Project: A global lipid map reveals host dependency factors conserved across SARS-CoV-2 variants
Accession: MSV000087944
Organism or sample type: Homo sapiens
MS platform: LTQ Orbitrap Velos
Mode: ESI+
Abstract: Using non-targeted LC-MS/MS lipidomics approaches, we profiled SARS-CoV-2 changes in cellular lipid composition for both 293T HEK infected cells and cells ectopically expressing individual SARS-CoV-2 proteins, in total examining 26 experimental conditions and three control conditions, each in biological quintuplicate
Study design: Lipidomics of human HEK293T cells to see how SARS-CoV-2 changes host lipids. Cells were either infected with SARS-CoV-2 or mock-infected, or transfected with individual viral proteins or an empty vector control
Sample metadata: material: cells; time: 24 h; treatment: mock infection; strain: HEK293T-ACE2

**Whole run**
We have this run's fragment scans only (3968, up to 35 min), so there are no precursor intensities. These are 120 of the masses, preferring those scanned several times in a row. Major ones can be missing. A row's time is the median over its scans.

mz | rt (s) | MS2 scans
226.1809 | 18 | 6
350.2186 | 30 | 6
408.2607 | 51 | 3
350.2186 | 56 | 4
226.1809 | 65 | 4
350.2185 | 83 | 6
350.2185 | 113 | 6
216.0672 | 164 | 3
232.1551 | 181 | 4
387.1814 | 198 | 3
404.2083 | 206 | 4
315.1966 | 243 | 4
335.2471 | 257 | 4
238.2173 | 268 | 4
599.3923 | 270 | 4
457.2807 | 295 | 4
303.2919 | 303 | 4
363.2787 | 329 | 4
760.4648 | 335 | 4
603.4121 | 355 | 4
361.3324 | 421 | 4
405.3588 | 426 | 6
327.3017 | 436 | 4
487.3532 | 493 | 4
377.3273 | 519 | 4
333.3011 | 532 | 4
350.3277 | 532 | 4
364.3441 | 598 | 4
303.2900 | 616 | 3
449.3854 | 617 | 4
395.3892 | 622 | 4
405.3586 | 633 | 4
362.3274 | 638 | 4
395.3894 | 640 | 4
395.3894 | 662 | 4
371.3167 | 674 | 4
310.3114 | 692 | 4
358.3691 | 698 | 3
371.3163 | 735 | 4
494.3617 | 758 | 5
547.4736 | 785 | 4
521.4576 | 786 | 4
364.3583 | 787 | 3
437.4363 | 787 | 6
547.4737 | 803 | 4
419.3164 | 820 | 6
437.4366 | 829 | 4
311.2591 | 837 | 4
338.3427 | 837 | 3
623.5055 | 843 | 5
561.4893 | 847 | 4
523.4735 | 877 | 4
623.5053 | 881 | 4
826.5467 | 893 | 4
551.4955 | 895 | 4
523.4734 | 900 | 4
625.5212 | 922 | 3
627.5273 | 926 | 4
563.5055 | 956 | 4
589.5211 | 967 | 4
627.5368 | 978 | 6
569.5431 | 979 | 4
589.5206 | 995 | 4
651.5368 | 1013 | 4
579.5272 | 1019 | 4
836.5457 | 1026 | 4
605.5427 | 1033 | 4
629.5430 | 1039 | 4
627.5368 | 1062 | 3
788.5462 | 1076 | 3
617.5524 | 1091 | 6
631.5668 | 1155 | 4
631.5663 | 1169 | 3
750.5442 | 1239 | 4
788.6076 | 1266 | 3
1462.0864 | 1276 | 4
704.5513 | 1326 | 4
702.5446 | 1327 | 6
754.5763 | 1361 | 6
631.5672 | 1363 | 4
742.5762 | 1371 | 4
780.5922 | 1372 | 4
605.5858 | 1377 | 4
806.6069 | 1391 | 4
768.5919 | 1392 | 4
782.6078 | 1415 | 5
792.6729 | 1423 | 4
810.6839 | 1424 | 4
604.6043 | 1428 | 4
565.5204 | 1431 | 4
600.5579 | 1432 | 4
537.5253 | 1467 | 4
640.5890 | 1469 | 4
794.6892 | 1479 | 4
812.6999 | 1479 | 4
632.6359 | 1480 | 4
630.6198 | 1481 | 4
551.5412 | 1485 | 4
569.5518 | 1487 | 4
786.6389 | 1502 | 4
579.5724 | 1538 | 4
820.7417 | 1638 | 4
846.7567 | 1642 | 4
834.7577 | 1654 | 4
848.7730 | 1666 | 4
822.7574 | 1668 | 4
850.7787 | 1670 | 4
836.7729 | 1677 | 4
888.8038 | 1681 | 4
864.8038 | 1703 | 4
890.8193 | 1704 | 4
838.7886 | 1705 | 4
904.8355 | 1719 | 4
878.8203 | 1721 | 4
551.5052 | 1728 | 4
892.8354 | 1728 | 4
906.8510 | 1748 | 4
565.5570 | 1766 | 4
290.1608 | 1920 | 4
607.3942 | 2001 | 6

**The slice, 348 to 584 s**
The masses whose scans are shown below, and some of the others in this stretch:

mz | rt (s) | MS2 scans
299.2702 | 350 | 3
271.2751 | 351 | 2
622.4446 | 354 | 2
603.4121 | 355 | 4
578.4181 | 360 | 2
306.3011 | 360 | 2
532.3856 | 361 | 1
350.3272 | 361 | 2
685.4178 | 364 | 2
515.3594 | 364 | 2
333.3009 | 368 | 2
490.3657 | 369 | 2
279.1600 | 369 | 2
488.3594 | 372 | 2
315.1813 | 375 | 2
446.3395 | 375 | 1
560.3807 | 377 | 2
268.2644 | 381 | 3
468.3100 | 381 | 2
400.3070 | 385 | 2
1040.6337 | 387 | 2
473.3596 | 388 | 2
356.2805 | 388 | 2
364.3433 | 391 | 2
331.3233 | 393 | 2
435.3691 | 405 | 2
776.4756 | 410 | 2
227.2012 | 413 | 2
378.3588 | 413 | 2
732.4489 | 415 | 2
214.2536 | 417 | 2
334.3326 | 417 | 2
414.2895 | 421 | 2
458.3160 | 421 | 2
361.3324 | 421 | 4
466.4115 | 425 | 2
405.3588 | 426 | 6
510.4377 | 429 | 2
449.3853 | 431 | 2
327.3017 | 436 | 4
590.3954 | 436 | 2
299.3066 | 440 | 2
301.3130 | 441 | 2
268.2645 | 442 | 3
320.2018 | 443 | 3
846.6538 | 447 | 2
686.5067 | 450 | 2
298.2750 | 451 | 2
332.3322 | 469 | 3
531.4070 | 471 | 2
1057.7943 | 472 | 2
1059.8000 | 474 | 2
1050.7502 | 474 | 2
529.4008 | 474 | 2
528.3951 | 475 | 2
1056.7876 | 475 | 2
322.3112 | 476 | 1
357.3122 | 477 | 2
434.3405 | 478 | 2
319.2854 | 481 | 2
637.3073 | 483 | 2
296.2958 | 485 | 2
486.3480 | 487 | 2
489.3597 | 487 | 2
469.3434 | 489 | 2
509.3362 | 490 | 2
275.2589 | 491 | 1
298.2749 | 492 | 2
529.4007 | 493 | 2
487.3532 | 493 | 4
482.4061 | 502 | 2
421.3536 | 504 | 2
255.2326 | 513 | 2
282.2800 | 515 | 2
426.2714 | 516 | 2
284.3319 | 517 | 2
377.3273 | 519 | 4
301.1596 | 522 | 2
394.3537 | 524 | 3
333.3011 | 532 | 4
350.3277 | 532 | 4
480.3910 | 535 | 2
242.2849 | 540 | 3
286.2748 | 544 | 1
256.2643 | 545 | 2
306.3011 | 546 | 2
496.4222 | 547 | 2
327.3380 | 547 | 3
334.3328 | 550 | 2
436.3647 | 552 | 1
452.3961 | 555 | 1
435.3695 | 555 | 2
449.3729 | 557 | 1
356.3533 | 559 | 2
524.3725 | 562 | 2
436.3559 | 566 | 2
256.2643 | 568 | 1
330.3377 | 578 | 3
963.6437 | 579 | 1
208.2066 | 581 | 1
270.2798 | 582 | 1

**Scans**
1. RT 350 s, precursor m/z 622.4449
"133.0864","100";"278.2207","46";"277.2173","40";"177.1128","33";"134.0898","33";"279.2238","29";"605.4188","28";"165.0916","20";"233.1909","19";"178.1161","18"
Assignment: [M+NH4]+ of C32H58O10; a weak lead is CCCCCCCCc1ccc(OCCOCCOCCOCCOCCOCCOCCOCCOCCO)cc1 or something close to it. Class: Benzene and substituted derivatives. What was isolated is the M+2 isotope of that ion.

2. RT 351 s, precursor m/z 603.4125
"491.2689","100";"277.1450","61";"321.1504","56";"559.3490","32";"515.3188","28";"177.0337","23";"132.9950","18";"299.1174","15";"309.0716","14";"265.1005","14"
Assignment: Ion formula probably C32H59O10+. A better scan would help confirm this.

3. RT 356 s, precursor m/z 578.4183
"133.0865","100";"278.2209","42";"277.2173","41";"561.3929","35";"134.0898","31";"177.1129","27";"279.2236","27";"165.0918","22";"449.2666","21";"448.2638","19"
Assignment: Ion formula probably C30H58NO9+. What was isolated is the M+2 isotope of that ion.

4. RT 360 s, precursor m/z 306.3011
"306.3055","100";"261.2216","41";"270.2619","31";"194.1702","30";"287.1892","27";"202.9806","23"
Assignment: Ion formula probably C17H40NO3+. This ion alone may not settle the call.

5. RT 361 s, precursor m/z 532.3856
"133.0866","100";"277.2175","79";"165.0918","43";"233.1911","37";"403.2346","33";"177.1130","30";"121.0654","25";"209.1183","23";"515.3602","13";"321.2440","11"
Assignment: [M+NH4]+ of C28H50O8, probably CC(C)(C)CC(C)(C)c1ccc(OCCOCCOCCOCCOCCOCCOCCO)cc1. Class: Benzene and substituted derivatives.
Possible structures for C28H50O8 [M+NH4]+ (probability): CC(C)(C)CC(C)(C)c1ccc(OCCOCCOCCOCCOCCOCCOCCO)cc1, p=74%; other, p=26%
Assigned peaks: m/z 121.0654 C8H9O+; m/z 165.0918 C10H13O2+; m/z 209.1183 C12H17O3+; m/z 233.1911 C16H25O+ from *CCOc1ccc(C(C)(C)CC(C)(C)C)cc1; m/z 277.2175 C18H29O2+ from *CCOCCOc1ccc(C(C)(C)CC(C)(C)C)cc1; m/z 403.2346 C20H35O8+ from *c1ccc(OCCOCCOCCOCCOCCOCCOCCO)cc1; m/z 515.3602 C28H51O8+ loss of NH3

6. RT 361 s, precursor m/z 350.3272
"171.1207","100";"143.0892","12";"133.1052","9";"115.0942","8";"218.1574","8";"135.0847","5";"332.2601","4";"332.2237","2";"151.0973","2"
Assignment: Ion formula probably C19H44NO4+. The call may need more than this one scan. Much of the strong signal is not assigned to this ion.

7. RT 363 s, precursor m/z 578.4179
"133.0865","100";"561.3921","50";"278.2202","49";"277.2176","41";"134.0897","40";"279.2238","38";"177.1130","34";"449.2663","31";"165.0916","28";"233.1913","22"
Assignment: Ion formula probably C30H58NO9+. What was isolated is the M+2 isotope of that ion.

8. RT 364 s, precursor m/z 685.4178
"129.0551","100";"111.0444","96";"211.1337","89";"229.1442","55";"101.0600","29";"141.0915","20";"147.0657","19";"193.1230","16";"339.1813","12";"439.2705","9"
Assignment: Ion formula probably C36H61O12+.
Possible structures for C36H60O12 [M+H]+ (probability): O=C1CCCCC(=O)OCCCCCCOC(=O)CCCCC(=O)OCCCCCCOC(=O)CCCCC(=O)OCCCCCCO1 (in silico), p=13%; other, p=87%
Assigned peaks: m/z 101.0600 C5H9O2+; m/z 111.0444 C6H7O2+; m/z 129.0551 C6H9O3+; m/z 141.0915 C8H13O2+; m/z 147.0657 C6H11O4+; m/z 193.1230 C12H17O2+; m/z 211.1337 C12H19O3+; m/z 229.1442 C12H21O4+; m/z 339.1813 C18H27O6+; m/z 439.2705 C24H39O7+

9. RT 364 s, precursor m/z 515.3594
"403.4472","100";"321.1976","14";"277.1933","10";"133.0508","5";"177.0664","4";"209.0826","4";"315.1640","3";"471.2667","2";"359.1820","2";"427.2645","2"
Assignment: Comes out with scan 5, and the two masses fit one molecule, C28H50O8, as [M+NH4]+ there and [M+H]+ here. The ion is then C28H51O8+.

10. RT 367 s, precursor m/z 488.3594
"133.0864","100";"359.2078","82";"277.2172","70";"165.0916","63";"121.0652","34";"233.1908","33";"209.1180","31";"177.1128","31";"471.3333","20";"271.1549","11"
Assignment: [M+NH4]+ of C26H46O7, probably CC(C)(C)CC(C)(C)c1ccc(OCCOCCOCCOCCOCCOCCO)cc1. Class: Benzene and substituted derivatives.
Possible structures for C26H46O7 [M+NH4]+ (probability): CC(C)(C)CC(C)(C)c1ccc(OCCOCCOCCOCCOCCOCCO)cc1, p=73%; other, p=27%
Assigned peaks: m/z 121.0652 C8H9O+; m/z 165.0916 C10H13O2+; m/z 209.1180 C12H17O3+; m/z 233.1908 C16H25O+ from *CCOc1ccc(C(C)(C)CC(C)(C)C)cc1; m/z 271.1549 C14H23O5+; m/z 359.2078 C18H31O7+ from *c1ccc(OCCOCCOCCOCCOCCOCCO)cc1; m/z 471.3333 C26H47O7+ loss of NH3

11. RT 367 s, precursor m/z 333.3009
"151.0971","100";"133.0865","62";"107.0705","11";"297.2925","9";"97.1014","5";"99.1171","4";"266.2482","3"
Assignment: [M+H]+ of C19H40O4; a weak lead is 2-[2-(2-tridecoxyethoxy)ethoxy]ethanol, CCCCCCCCCCCCCOCCOCCOCCO or something close to it. Class: Organooxygen compounds.
Possible structures for C19H40O4 [M+H]+ (probability): 2-[2-(2-tridecoxyethoxy)ethoxy]ethanol, CCCCCCCCCCCCCOCCOCCOCCO, p=33%; 2-[2-[2-(11-methyldodecoxy)ethoxy]ethoxy]ethanol, CC(C)CCCCCCCCCCOCCOCCOCCO, p=8%; other, p=59%
Assigned peaks: m/z 97.1014 C7H13+; m/z 107.0705 C4H11O3+; m/z 151.0971 C6H15O4+

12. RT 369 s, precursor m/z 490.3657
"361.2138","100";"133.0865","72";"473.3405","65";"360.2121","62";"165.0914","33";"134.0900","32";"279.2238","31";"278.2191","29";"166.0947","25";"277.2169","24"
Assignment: Ion formula probably C26H50NO7+. What was isolated is the M+2 isotope of that ion.

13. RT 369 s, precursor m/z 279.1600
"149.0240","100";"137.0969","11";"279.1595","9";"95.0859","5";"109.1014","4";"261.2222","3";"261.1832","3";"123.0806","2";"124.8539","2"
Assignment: [M+H]+ of C16H22O4; a weak lead is Dibutyl phthalate, CCCCOC(=O)c1ccccc1C(=O)OCCCC or something close to it. Class: Benzene and substituted derivatives.
Assigned peaks: m/z 95.0859 C7H11+; m/z 109.1014 C8H13+; m/z 137.0969 C9H13O+; m/z 149.0240 C8H5O3+; m/z 279.1595 precursor

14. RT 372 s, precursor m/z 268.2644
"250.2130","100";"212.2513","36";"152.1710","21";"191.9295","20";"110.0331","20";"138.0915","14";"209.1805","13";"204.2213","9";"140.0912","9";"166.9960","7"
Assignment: The ion is C17H34NO+. A better scan would help confirm this. Much of the strong signal is not assigned to this ion.

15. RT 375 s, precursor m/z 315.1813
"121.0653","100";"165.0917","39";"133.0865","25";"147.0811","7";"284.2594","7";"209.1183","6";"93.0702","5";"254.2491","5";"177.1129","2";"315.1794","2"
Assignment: Tentatively 2-[2-[2-[2-(2-phenoxyethoxy)ethoxy]ethoxy]ethoxy]ethanol, OCCOCCOCCOCCOCCOc1ccccc1 (C16H26O6, [M+H]+).
Possible structures for C16H26O6 [M+H]+ (probability): 2-[2-[2-[2-(2-phenoxyethoxy)ethoxy]ethoxy]ethoxy]ethanol, OCCOCCOCCOCCOCCOc1ccccc1, p=64%; other, p=36%
Assigned peaks: m/z 93.0702 C7H9+; m/z 121.0653 C8H9O+; m/z 133.0865 C6H13O3+; m/z 147.0811 C10H11O+; m/z 165.0917 C10H13O2+; m/z 209.1183 C12H17O3+; m/z 315.1794 precursor

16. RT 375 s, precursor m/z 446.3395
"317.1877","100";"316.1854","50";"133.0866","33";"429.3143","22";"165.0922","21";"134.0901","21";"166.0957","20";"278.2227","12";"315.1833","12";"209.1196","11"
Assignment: Ion formula probably C24H46NO6+. What was isolated is the M+2 isotope of that ion.

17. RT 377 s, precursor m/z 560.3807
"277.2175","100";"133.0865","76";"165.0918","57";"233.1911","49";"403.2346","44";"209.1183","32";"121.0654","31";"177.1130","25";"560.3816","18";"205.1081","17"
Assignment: Ion C29H54NO9+, likely [M+NH4]+ of C29H50O9; structure open.
Possible structures for C29H50O9 [M+NH4]+ (probability): CC(C)(C)CC(C)(C)c1ccc(OCCOCCOCCOCCOCCOCCOCCOC=O)cc1 (in silico), p=12%; other, p=88%
Assigned peaks: m/z 121.0654 C8H9O+; m/z 133.0865 C6H13O3+; m/z 165.0918 C10H13O2+; m/z 177.1130 C8H17O4+; m/z 205.1081 C9H17O5+; m/z 209.1183 C12H17O3+; m/z 233.1911 C16H25O+; m/z 277.2175 C18H29O2+; m/z 403.2346 C20H35O8+; m/z 560.3816 precursor

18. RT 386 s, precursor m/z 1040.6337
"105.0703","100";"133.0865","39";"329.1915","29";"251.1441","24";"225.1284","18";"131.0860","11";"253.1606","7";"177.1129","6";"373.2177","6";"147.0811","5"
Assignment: Fragments with one fitting formula: 133.0865 C6H13O3+, 131.0860 C10H11+, 105.0703 C8H9+.

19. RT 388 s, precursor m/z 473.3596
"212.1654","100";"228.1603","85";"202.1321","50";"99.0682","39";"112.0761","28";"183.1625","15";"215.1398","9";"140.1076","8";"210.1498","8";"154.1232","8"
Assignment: Candidate ion formulas, none certain: C25H49N2O6+ 0.64. Assuming C25H49N2O6+: fragments: 228.1603 C12H22NO3+, 215.1398 C10H19N2O3+, 212.1654 C12H22NO2+, 210.1498 C12H20NO2+, 154.1232 C9H16NO+, 140.1076 C8H14NO+, 112.0761 C6H10NO+.

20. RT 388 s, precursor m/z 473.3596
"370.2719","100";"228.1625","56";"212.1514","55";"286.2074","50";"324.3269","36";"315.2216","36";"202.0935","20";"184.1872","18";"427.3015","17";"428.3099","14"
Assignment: Ion formula probably C25H49N2O6+.

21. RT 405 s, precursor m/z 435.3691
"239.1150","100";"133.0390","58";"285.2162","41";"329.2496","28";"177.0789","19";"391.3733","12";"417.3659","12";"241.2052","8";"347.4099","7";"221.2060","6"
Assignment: The ion is C24H51O6+. A better scan would help confirm this. Much of the strong signal is not assigned to this ion.

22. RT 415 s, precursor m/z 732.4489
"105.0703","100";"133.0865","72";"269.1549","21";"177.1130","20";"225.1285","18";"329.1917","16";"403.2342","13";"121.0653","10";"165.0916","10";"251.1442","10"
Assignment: Candidate ion formulas, none certain: C44H62NO8+ 0.38. Fragments with one fitting formula: 133.0865 C6H13O3+, 121.0653 C8H9O+, 105.0703 C8H9+.

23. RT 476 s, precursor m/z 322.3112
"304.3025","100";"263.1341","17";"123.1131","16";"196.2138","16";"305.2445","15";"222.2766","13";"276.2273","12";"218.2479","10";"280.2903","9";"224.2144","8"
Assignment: Ion formula probably C21H40NO+.

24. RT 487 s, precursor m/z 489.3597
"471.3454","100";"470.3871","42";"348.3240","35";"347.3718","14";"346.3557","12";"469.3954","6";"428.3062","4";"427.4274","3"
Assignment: The ion is C30H49O5+. A better scan would help confirm this.

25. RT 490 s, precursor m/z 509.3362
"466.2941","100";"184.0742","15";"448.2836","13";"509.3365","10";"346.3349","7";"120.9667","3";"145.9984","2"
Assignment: Candidate ion formulas, none certain: C24H50N2O7P+ 0.29.

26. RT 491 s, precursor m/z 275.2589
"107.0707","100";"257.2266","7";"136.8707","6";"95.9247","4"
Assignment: Ion formula probably C16H35O3+.
Possible structures for C16H34O3 [M+H]+ (probability): 2-(2-dodecoxyethoxy)ethanol, CCCCCCCCCCCCOCCOCCO, p=27%; other, p=73%
Assigned peaks: m/z 107.0707 C4H11O3+

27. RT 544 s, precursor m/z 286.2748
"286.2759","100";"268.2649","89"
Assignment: Ion C17H36NO2+, likely [M+H]+ of C17H35NO2; structure open.
Assigned peaks: m/z 268.2649 C17H34NO+ loss of H2O; m/z 286.2759 precursor

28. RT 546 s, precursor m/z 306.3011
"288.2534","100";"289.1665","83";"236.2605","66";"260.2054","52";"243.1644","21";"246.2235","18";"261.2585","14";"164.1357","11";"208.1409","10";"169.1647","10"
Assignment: Ion formula probably C17H40NO3+. This ion alone may not settle the call. Much of the strong signal is not assigned to this ion.

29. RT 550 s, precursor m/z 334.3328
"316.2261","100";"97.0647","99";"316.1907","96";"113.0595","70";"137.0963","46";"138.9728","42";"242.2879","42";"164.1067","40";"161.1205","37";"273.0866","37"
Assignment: Ion formula probably C19H44NO3+. This ion alone may not settle the call.

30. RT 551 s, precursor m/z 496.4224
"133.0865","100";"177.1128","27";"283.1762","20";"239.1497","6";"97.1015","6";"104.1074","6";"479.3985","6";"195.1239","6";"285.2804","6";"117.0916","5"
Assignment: [M+NH4]+ of C26H54O7; a weak lead is 3,6,9,12,15,18-Hexaoxadotriacontan-1-ol, CCCCCCCCCCCCCCOCCOCCOCCOCCOCCOCCO or something close to it. Class: Organooxygen compounds.
Possible structures for C26H54O7 [M+NH4]+ (probability): 3,6,9,12,15,18-Hexaoxadotriacontan-1-ol, CCCCCCCCCCCCCCOCCOCCOCCOCCOCCOCCO, p=41%; CCCCCCCCCCCCC(C)OCCOCCOCCOCCOCCOCCO (in silico), p=7%; other, p=52%
Assigned peaks: m/z 97.1015 C7H13+; m/z 117.0916 C6H13O2+; m/z 195.1239 C8H19O5+; m/z 239.1497 C10H23O6+; m/z 283.1762 C12H27O7+

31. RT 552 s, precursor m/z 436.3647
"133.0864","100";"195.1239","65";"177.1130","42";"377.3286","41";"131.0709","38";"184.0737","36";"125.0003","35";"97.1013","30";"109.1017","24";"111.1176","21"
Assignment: Candidate ion formulas, none certain: C23H50NO6+ 0.74. Assuming C23H50NO6+: fragments: 377.3286 C21H45O5+, 195.1239 C8H19O5+, 131.0709 C6H11O3+, 111.1176 C8H15+, 109.1017 C8H13+, 97.1013 C7H13+.

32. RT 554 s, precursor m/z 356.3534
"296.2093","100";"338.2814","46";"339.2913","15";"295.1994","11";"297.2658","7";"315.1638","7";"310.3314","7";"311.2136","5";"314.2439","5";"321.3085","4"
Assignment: Ion formula probably C22H46NO2+. Much of the strong signal is not assigned to this ion.

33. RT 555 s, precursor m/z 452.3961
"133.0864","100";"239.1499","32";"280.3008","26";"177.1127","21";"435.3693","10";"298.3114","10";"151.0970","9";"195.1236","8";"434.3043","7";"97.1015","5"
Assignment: Likely CCCCCCCCCCCCCCOCCOCCOCCOCCOCCO or a close isomer (C24H50O6, [M+NH4]+).
Assigned peaks: m/z 97.1015 C7H13+; m/z 151.0970 C6H15O4+; m/z 195.1236 C8H19O5+; m/z 239.1499 C10H23O6+; m/z 435.3693 C24H51O6+ loss of NH3

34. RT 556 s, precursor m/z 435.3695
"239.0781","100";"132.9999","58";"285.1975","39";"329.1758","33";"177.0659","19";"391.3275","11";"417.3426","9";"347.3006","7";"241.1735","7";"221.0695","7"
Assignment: Comes out with scan 33, and together they fit one molecule, C24H50O6, as [M+NH4]+ there and [M+H]+ here. So this ion is probably C24H51O6+.

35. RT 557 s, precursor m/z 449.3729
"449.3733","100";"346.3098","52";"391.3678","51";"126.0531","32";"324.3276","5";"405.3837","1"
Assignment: [M+Na]+ of C25H50N2O3; a weak lead is carboxymethyl-dimethyl-[3-(octadecanoylamino)propyl]azanium, CCCCCCCCCCCCCCCCCC(=O)NCCC[N+](C)(C)CC(=O)[O-] or something close to it.
Assigned peaks: m/z 126.0531 C4H9NNaO2+; m/z 324.3276 C21H42NO+; m/z 346.3098 C21H41NNaO+; m/z 391.3678 C23H48N2NaO+ loss of C2H2O2; m/z 449.3733 precursor

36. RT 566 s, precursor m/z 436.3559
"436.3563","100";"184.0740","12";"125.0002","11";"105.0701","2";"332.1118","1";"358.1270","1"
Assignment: Ion C23H51NO4P+, likely [M+H]+ of C23H50NO4P; structure open.
Possible structures for C23H50NO4P [M+H]+ (probability): 2-[hydroxy(octadecoxy)phosphoryl]oxyethyl-trimethylazanium, CCCCCCCCCCCCCCCCCCOP(=O)([O-])OCC[N+](C)(C)C, p=47%; other, p=53%
Assigned peaks: m/z 105.0701 C8H9+; m/z 125.0002 C2H6O4P+; m/z 184.0740 C5H15NO4P+; m/z 436.3563 precursor

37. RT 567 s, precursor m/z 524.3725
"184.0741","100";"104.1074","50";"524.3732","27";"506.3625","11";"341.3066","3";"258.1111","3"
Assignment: Lipid: LPC 18:0 (C26H54NO7P, [M+H]+).
Assigned peaks: m/z 104.1074 C5H14NO+; m/z 184.0741 C5H15NO4P+; m/z 506.3625 C26H53NO6P+ loss of H2O; m/z 524.3732 precursor

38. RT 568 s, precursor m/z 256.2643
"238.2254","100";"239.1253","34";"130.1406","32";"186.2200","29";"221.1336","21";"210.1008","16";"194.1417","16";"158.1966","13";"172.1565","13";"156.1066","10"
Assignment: Ion formula probably C16H34NO+. Much of the strong signal is not assigned to this ion.

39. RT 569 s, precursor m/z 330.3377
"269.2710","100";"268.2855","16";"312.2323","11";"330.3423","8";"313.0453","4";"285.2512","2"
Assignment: Ion formula probably C20H44NO2+. A better scan would help confirm this.

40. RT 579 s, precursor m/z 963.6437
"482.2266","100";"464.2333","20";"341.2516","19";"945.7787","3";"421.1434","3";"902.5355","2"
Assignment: Ion formula probably C46H97N2O14P2+.

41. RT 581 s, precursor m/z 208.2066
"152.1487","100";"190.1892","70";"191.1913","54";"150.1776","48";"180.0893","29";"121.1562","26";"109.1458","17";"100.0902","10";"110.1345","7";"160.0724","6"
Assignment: Ion formula probably C14H26N+. Much of the strong signal is not assigned to this ion.

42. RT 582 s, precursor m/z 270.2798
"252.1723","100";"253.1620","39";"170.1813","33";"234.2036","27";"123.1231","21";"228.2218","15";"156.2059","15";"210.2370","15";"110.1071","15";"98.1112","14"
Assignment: Ion formula probably C17H36NO+. Much of the strong signal is not assigned to this ion.

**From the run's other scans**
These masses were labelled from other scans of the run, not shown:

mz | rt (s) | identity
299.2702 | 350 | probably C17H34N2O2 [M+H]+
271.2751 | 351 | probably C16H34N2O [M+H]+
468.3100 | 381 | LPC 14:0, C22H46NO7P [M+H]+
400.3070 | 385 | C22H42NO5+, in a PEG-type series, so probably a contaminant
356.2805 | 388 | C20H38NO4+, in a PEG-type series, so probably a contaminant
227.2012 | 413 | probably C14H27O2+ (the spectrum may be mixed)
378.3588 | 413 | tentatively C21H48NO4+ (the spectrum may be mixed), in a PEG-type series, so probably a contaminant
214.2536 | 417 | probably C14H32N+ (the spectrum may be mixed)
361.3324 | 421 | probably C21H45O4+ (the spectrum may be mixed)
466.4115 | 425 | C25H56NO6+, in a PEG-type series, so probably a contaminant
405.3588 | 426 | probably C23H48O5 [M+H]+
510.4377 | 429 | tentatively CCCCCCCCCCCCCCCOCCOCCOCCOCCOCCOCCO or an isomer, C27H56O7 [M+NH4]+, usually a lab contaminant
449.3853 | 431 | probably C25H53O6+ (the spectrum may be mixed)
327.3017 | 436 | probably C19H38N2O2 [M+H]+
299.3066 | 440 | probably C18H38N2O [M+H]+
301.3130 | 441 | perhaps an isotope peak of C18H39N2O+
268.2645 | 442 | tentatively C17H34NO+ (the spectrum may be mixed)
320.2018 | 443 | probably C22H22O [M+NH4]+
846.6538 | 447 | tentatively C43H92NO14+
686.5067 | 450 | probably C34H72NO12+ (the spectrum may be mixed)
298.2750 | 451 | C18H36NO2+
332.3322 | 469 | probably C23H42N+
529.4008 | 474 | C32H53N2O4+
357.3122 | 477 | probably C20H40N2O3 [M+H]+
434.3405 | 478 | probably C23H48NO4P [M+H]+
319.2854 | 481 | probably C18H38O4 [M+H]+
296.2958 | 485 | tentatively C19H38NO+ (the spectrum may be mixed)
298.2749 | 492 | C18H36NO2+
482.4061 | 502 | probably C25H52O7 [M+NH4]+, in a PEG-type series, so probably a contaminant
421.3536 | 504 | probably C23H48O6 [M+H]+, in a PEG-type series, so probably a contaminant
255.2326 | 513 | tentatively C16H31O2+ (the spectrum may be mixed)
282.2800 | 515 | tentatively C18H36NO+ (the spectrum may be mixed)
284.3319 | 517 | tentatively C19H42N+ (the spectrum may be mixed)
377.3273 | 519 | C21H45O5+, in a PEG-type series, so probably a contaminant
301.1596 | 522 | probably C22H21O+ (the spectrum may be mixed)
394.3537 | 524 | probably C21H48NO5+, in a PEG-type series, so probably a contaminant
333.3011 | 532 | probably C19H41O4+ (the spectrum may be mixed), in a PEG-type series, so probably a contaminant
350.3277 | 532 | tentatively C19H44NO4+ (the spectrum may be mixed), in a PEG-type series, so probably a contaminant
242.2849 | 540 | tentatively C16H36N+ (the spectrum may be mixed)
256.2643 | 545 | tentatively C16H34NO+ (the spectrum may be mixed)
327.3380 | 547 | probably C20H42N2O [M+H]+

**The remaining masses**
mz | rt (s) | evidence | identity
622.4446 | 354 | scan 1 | perhaps an isotope peak of C32H62NO10+
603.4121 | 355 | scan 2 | tentatively C32H59O10+
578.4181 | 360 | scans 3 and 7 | perhaps an isotope peak of C30H58NO9+
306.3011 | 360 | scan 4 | tentatively C17H40NO3+
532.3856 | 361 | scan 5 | likely CC(C)(C)CC(C)(C)c1ccc(OCCOCCOCCOCCOCCOCCOCCO)cc1, C28H50O8 [M+NH4]+, usually a lab contaminant
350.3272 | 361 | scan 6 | tentatively C19H44NO4+ (the spectrum may be mixed)
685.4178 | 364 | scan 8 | tentatively C36H61O12+
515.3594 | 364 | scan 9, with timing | probably [M+H]+ of the molecule that gives 532.3856 (C28H50O8), usually a lab contaminant
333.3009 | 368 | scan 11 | tentatively 2-[2-(2-tridecoxyethoxy)ethoxy]ethanol or an isomer, C19H40O4 [M+H]+, usually a lab contaminant
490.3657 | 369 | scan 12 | perhaps an isotope peak of C26H50NO7+
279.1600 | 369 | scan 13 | tentatively Dibutyl phthalate or an isomer, C16H22O4 [M+H]+, usually a lab contaminant
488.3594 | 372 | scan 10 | likely CC(C)(C)CC(C)(C)c1ccc(OCCOCCOCCOCCOCCOCCO)cc1, C26H46O7 [M+NH4]+, usually a lab contaminant
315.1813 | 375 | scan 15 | tentatively 2-[2-[2-[2-(2-phenoxyethoxy)ethoxy]ethoxy]ethoxy]ethanol, C16H26O6 [M+H]+, usually a lab contaminant
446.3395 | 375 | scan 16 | perhaps an isotope peak of C24H46NO6+
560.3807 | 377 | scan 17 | probably C29H50O9 [M+NH4]+
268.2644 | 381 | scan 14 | probably C17H34NO+ (the spectrum may be mixed)
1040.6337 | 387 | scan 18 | not assigned
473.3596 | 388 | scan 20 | tentatively C25H49N2O6+
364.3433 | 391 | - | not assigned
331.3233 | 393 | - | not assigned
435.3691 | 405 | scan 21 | probably C24H51O6+ (the spectrum may be mixed)
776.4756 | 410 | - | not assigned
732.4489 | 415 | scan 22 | not assigned
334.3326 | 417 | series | probably an ethoxylated polymer, one of a series 44.026 Da apart in neutral mass
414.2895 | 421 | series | probably an ethoxylated polymer, one of a series 44.026 Da apart in neutral mass
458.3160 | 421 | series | probably an ethoxylated polymer, one of a series 44.026 Da apart in neutral mass
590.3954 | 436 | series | probably an ethoxylated polymer, one of a series 44.026 Da apart in neutral mass
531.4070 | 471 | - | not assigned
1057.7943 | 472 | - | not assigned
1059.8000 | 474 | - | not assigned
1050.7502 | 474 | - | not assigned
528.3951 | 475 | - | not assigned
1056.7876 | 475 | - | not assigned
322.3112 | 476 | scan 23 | tentatively C21H40NO+
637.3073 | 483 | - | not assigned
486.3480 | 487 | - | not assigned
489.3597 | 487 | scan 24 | probably C30H49O5+
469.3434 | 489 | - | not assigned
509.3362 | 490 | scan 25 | not assigned
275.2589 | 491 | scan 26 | tentatively C16H35O3+
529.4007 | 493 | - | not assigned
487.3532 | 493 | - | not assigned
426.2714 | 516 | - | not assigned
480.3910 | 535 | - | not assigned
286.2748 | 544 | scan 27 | probably C17H35NO2 [M+H]+
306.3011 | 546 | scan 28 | tentatively C17H40NO3+ (the spectrum may be mixed), in a PEG-type series, so probably a contaminant
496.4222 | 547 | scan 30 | tentatively 3,6,9,12,15,18-Hexaoxadotriacontan-1-ol or an isomer, C26H54O7 [M+NH4]+, usually a lab contaminant
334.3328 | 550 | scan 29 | tentatively C19H44NO3+
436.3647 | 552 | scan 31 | not assigned
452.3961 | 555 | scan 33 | likely CCCCCCCCCCCCCCOCCOCCOCCOCCOCCO or an isomer, C24H50O6 [M+NH4]+, usually a lab contaminant
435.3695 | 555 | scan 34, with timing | probably [M+H]+ of the molecule that gives 452.3961 (likely CCCCCCCCCCCCCCOCCOCCOCCOCCOCCO or an isomer), usually a lab contaminant
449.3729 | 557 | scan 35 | tentatively carboxymethyl-dimethyl-[3-(octadecanoylamino)propyl]azanium or an isomer, C25H50N2O3 [M+Na]+, usually a lab contaminant
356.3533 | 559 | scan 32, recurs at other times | tentatively C22H46NO2+ (the spectrum may be mixed) (perhaps background, or a peak's tail)
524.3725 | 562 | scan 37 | LPC 18:0, C26H54NO7P [M+H]+
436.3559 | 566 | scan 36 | probably C23H50NO4P [M+H]+
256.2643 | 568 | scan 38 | tentatively C16H34NO+ (the spectrum may be mixed)
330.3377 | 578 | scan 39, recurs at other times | tentatively C20H44NO2+ (perhaps background, or a peak's tail)
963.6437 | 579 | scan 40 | tentatively C46H97N2O14P2+
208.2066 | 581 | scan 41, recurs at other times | tentatively C14H26N+ (the spectrum may be mixed) (perhaps background, or a peak's tail)
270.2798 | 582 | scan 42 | tentatively C17H36NO+ (the spectrum may be mixed)

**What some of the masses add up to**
- At 361 s, 2 masses probably come from one molecule, likely CC(C)(C)CC(C)(C)c1ccc(OCCOCCOCCOCCOCCOCCOCCO)cc1 (C28H50O8), usually a lab contaminant: 532.3856 [M+NH4]+ and 515.3594 [M+H]+.
- At 555 s, 2 masses probably come from one molecule, likely CCCCCCCCCCCCCCOCCOCCOCCOCCOCCO or an isomer (C24H50O6), usually a lab contaminant: 452.3961 [M+NH4]+ and 435.3695 [M+H]+.